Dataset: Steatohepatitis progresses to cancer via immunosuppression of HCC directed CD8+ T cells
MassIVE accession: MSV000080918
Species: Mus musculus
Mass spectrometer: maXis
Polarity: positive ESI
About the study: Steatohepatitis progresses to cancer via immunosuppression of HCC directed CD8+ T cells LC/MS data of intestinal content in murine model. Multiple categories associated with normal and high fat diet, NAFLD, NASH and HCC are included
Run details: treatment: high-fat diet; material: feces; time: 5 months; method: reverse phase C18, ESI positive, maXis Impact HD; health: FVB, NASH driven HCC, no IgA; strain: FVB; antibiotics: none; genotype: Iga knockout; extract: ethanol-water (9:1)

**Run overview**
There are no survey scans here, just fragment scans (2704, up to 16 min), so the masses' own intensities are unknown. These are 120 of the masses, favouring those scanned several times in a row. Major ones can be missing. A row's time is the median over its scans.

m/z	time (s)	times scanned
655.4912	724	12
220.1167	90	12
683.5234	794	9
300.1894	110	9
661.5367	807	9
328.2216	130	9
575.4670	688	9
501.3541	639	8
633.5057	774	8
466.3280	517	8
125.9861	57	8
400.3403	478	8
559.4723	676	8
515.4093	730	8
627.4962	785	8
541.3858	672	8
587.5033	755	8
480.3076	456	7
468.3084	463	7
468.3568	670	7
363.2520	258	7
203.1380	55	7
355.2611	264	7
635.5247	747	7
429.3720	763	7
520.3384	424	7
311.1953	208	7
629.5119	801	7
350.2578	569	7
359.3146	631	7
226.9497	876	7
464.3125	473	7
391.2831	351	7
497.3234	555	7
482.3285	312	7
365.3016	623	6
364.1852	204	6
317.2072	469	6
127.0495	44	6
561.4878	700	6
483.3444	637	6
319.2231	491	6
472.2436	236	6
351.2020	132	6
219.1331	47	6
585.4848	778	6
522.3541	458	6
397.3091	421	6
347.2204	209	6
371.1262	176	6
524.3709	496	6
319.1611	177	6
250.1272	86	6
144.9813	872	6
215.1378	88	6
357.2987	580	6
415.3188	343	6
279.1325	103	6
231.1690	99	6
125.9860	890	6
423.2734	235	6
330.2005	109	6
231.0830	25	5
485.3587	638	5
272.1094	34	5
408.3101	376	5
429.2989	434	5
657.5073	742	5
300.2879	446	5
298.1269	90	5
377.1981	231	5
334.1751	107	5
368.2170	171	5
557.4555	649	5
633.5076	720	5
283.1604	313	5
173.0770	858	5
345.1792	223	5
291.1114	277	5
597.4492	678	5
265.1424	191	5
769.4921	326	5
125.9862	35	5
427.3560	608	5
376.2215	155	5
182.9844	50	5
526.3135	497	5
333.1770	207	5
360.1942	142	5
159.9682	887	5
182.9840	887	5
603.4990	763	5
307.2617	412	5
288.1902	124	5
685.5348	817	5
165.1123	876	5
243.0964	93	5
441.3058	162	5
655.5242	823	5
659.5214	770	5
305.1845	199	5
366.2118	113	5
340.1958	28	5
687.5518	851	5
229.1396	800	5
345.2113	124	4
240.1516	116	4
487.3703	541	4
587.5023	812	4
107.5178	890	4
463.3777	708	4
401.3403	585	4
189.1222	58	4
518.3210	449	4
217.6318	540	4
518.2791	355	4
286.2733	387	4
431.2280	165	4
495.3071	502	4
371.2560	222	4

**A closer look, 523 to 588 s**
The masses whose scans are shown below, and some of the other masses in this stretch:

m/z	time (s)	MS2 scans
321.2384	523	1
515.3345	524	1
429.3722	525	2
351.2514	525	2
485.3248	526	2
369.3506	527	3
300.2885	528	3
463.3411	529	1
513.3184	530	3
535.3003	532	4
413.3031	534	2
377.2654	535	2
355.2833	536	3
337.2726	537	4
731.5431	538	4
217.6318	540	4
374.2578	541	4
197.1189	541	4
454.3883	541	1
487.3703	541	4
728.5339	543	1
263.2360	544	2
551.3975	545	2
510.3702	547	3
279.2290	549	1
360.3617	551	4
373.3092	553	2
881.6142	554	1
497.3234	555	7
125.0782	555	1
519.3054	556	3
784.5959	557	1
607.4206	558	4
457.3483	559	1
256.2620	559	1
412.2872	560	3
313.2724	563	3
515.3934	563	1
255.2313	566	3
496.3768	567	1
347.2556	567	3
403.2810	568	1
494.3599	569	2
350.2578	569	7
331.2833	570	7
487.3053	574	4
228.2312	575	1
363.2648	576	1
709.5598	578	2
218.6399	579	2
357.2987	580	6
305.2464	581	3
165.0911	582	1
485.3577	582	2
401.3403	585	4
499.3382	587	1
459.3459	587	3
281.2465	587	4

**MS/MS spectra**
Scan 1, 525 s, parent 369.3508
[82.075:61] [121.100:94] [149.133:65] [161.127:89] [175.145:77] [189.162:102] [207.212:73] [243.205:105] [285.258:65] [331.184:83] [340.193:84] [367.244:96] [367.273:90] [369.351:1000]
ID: Tentative composition C27H45+. A better scan would help confirm this.

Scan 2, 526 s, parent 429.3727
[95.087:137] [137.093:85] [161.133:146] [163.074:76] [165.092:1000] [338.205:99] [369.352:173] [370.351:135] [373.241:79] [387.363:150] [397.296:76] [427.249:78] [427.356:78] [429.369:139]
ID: Tentative composition C29H49O2+.

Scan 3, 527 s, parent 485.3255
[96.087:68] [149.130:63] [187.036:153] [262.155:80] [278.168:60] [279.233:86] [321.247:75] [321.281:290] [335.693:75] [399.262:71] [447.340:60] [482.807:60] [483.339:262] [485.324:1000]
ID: Tentative composition C30H45O5+.

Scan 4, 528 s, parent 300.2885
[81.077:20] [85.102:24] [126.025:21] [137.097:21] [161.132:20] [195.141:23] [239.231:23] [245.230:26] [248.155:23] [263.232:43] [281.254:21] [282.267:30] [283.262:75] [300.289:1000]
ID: Ion formula C18H38NO2+; adduct and structure open.

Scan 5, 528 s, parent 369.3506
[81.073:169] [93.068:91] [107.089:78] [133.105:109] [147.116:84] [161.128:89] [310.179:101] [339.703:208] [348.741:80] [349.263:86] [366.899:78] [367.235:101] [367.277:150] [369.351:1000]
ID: Tentative composition C27H45+. A better scan would help confirm this.

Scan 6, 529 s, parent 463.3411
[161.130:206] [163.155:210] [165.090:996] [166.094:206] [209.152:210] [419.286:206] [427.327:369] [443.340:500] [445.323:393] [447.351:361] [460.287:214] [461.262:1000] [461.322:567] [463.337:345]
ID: Tentative composition C28H47O5+. Much of the strong signal is not assigned to this ion.

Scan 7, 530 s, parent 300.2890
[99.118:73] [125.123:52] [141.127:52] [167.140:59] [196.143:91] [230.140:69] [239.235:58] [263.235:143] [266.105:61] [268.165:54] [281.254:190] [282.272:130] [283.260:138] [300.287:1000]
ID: Ion formula C18H38NO2+; adduct and structure open.

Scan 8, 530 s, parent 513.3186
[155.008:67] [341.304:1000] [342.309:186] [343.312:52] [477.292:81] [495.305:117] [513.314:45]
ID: Probably LPG 18:0, C24H49O9P, as [M+H]+.
Peak assignments:
m/z 513.314 C24H50O9P+ (precursor)
m/z 495.305 C24H48O8P+ (H2O lost)
m/z 341.304 C21H41O3+ (C3H9O6P lost)

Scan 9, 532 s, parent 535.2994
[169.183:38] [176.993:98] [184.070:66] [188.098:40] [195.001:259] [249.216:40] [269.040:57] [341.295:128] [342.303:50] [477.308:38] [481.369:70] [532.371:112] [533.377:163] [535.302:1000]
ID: Appears at about the same time as scan 8, and together they fit one molecule, C24H49O9P, as [M+H]+ there and [M+Na]+ here. So this ion is probably C24H49NaO9P+.

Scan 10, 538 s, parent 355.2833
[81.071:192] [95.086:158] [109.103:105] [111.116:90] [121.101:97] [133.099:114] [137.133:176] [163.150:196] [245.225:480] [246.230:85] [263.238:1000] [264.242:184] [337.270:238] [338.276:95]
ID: Level 3: C21H38O4 | [M+H]+ | MG 18:2 or isomer. Double-bond position and branching are not determined. Class: monoacylglycerol.
Peak assignments:
m/z 337.270 C21H37O3+ (H2O lost)
m/z 263.238 C18H31O+ (C3H8O3 lost)
m/z 245.225 C18H29+
m/z 137.133 C10H17+
m/z 121.101 C9H13+
m/z 111.116 C8H15+
m/z 95.086 C7H11+

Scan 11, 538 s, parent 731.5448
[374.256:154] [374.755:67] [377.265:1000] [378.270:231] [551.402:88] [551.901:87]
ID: Appears at about the same time as scan 10, and together they fit one molecule, C21H38O4, as [M+H]+ there and [2M+Na]+ here. That would make the ion C42H76NaO8+.

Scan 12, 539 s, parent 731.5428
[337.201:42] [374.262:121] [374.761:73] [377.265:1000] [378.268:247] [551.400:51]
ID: Appears at about the same time as scan 10, and the two masses fit one molecule, C21H38O4, as [M+H]+ there and [2M+Na]+ here. So this ion is probably C42H76NaO8+.
Peak assignments:
m/z 374.262 C27H34O+•
m/z 337.201 C19H29O5+

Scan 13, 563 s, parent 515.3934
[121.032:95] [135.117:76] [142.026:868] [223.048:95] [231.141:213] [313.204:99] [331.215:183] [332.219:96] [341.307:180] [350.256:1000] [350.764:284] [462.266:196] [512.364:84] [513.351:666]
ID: Small ions: 135.117 C10H15+.

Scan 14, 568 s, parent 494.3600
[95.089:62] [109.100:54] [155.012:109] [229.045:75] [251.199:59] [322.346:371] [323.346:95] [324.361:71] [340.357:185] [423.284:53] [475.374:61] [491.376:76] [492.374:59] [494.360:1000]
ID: Tentatively the lipid LPE O-20:1 (C25H52NO6P, [M+H]+).
Peak assignments:
m/z 494.360 C25H53NO6P+ (precursor)
m/z 423.284 C21H44O6P+ (C4H9N lost)
m/z 340.357 C22H46NO+ (C3H7O5P lost)
m/z 324.361 C22H46N+ (C3H7O6P lost)
m/z 322.346 C22H44N+ (C3H9O6P lost)
m/z 251.199 C16H27O2+
m/z 109.100 C8H13+

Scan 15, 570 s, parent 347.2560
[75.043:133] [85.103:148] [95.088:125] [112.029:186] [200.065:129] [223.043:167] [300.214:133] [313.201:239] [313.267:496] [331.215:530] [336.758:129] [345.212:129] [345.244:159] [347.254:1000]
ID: Tentative composition C22H35O3+. A better scan would help confirm this. Much of the strong signal is not assigned to this ion.

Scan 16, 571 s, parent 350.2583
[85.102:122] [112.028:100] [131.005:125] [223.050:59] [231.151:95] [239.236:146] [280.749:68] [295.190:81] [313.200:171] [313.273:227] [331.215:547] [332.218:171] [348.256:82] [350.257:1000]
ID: Small ions: 85.102 C6H13+.

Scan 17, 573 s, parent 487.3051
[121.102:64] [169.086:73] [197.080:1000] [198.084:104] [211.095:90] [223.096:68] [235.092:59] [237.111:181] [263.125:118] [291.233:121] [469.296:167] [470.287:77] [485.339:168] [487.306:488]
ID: Tentative composition C29H43O6+.
Peak assignments:
m/z 487.306 C29H43O6+ (precursor)
m/z 469.296 C29H41O5+ (H2O lost)
m/z 291.233 C19H31O2+ (C10H12O4 lost)
m/z 263.125 C15H19O4+
m/z 237.111 C13H17O4+
m/z 223.096 C12H15O4+
m/z 211.095 C11H15O4+
m/z 197.080 C10H13O4+
m/z 169.086 C9H13O3+
m/z 121.102 C9H13+

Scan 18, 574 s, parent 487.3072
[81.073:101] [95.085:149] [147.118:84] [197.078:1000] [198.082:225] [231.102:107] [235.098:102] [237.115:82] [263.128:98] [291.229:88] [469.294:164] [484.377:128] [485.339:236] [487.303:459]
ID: Tentative composition C29H43O6+. A better scan would help confirm this. Much of the strong signal is not assigned to this ion.

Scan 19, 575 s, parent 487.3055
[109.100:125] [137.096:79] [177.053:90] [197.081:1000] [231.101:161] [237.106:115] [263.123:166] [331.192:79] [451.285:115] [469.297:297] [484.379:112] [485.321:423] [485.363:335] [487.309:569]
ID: Losses from the precursor: H2O to 469.297, 2 H2O to 451.285. Small ions: 109.100 C8H13+.

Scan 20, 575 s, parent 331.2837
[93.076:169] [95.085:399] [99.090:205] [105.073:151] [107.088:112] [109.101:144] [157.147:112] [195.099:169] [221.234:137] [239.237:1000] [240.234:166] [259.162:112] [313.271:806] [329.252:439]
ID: Ion formula C19H39O4+; adduct and structure open.
Peak assignments:
m/z 313.271 C19H37O3+ (H2O lost)
m/z 239.237 C16H31O+ (C3H8O3 lost)
m/z 109.101 C8H13+
m/z 95.085 C7H11+

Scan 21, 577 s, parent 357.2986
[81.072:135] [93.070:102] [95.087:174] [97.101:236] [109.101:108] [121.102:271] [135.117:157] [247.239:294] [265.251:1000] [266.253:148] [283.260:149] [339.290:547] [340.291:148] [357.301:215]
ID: C21H41O4+; most likely C21H40O4 as [M+H]+. No structure assigned. Class: Glycerolipids.
Peak assignments:
m/z 357.301 C21H41O4+ (precursor)
m/z 339.290 C21H39O3+ (H2O lost)
m/z 283.260 C18H35O2+ (C3H6O2 lost)
m/z 265.251 C18H33O+ (C3H8O3 lost)
m/z 135.117 C10H15+
m/z 109.101 C8H13+
m/z 97.101 C7H13+
m/z 93.070 C7H9+

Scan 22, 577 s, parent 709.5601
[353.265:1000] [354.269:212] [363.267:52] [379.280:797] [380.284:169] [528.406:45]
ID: Tentative composition C42H77O8+. This ion alone may not settle the call.
Peak assignments:
m/z 379.280 C23H39O4+
m/z 363.267 C26H35O+
m/z 353.265 C21H37O4+

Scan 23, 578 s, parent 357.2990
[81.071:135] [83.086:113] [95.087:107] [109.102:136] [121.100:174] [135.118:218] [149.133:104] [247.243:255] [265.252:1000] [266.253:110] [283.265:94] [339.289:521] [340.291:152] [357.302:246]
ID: [M+H]+ of MG 18:1, C21H40O4; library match, given at the level the spectrum supports. Double-bond position and branching are not determined. Compound class: monoacylglycerol.
Peak assignments:
m/z 357.302 C21H41O4+ (precursor)
m/z 339.289 C21H39O3+ (H2O lost)
m/z 265.252 C18H33O+ (C3H8O3 lost)
m/z 247.243 C18H31+
m/z 149.133 C11H17+
m/z 121.100 C9H13+
m/z 109.102 C8H13+
m/z 83.086 C6H11+

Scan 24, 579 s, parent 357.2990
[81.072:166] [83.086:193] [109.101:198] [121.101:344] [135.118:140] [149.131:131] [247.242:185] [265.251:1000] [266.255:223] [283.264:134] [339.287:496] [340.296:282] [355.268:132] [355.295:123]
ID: Level 3: C21H40O4 | [M+H]+ | MG 18:1 or isomer. The chain is known only by its carbons and double bonds. (monoacylglycerol).
Peak assignments:
m/z 339.287 C21H39O3+ (H2O lost)
m/z 283.264 C18H35O2+ (C3H6O2 lost)
m/z 265.251 C18H33O+ (C3H8O3 lost)
m/z 247.242 C18H31+
m/z 121.101 C9H13+
m/z 109.101 C8H13+
m/z 83.086 C6H11+

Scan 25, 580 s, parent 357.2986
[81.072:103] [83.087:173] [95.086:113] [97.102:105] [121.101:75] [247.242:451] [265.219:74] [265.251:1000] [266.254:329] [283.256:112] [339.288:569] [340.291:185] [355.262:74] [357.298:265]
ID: C21H41O4+; most likely C21H40O4 as [M+H]+. No structure assigned. Class: Glycerolipids.
Peak assignments:
m/z 357.298 C21H41O4+ (precursor)
m/z 339.288 C21H39O3+ (H2O lost)
m/z 265.251 C18H33O+ (C3H8O3 lost)
m/z 247.242 C18H31+
m/z 121.101 C9H13+
m/z 95.086 C7H11+

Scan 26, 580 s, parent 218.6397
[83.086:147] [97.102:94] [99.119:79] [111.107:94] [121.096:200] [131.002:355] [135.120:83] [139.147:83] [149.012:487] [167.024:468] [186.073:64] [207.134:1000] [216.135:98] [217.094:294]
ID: No annotation.

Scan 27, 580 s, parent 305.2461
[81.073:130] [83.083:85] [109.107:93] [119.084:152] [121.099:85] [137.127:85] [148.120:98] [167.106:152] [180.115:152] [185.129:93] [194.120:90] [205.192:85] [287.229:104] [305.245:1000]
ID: Ion formula C20H33O2+; adduct and structure open.

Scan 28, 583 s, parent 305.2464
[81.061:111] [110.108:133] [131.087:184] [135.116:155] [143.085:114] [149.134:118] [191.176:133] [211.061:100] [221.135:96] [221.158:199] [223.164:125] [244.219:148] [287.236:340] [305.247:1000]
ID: Ion formula C20H33O2+; adduct and structure open.

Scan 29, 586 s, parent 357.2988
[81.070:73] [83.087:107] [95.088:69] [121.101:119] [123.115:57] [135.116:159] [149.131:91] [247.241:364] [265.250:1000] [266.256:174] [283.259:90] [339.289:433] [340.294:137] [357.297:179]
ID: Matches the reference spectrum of MG 18:1: C21H40O4, ion [M+H]+. The chain is known only by its carbons and double bonds. Belongs to monoacylglycerol.
Peak assignments:
m/z 357.297 C21H41O4+ (precursor)
m/z 339.289 C21H39O3+ (H2O lost)
m/z 265.250 C18H33O+ (C3H8O3 lost)
m/z 247.241 C18H31+
m/z 149.131 C11H17+
m/z 135.116 C10H15+
m/z 121.101 C9H13+
m/z 81.070 C6H9+

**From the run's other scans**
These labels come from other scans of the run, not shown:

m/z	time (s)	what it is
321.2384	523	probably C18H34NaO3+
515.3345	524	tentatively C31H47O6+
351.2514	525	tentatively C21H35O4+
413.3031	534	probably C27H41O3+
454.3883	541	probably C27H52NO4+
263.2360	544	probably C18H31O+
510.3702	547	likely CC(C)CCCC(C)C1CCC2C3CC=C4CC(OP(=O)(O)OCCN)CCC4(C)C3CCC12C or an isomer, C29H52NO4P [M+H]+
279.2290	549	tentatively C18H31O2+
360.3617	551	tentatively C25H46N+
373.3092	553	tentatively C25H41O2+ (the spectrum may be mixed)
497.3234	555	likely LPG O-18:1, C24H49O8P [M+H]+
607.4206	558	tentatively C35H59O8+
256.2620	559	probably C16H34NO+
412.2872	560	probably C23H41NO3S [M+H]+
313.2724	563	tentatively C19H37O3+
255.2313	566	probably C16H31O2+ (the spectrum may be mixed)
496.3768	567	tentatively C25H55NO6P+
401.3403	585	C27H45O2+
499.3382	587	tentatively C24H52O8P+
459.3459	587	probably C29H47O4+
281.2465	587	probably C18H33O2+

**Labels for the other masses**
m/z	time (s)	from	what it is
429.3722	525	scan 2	tentatively C29H49O2+
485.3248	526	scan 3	tentatively C30H45O5+
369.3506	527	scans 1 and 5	tentatively C27H45+
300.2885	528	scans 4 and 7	probably C18H38NO2+
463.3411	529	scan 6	tentatively C28H47O5+ (the spectrum may be mixed)
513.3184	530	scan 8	likely LPG 18:0, C24H49O9P [M+H]+
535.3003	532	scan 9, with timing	probably [M+Na]+ of the molecule that gives 513.3184 (likely LPG 18:0)
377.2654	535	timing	probably [M+Na]+ of the molecule that gives 355.2833 (tentatively MG 18:2 or an isomer)
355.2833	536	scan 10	tentatively MG 18:2 or an isomer, C21H38O4 [M+H]+
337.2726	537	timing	probably [M+H-H2O]+ of the molecule that gives 355.2833 (tentatively MG 18:2 or an isomer)
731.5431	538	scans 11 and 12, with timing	probably [2M+Na]+ of the molecule that gives 355.2833 (tentatively MG 18:2 or an isomer)
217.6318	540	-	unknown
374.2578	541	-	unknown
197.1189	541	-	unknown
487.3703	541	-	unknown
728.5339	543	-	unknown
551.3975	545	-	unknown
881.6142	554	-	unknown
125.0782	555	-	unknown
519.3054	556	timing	probably [M+Na]+ of the molecule that gives 497.3234 (likely LPG O-18:1)
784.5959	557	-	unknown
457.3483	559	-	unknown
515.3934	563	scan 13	unknown
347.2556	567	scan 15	tentatively C22H35O3+ (the spectrum may be mixed)
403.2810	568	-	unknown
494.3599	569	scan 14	tentatively LPE O-20:1, C25H52NO6P [M+H]+
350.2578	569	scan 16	unknown
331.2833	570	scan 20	C19H39O4+
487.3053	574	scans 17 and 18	tentatively C29H43O6+
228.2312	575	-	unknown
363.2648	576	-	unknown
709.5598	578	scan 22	tentatively C42H77O8+
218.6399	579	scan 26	unknown
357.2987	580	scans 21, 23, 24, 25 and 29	putatively MG 18:1, C21H40O4 [M+H]+
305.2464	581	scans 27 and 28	probably C20H33O2+
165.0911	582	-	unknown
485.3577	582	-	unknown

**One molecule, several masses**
- At 530 s, 2 masses probably come from one molecule, likely LPG 18:0 (C24H49O9P): 513.3184 [M+H]+ and 535.3003 [M+Na]+.
- At 536 s, 4 masses probably come from one molecule, tentatively MG 18:2 or an isomer (C21H38O4): 355.2833 [M+H]+, 377.2654 [M+Na]+, 337.2726 [M+H-H2O]+ and 731.5431 [2M+Na]+.
- At 555 s, 2 masses probably come from one molecule, likely LPG O-18:1 (C24H49O8P): 497.3234 [M+H]+ and 519.3054 [M+Na]+.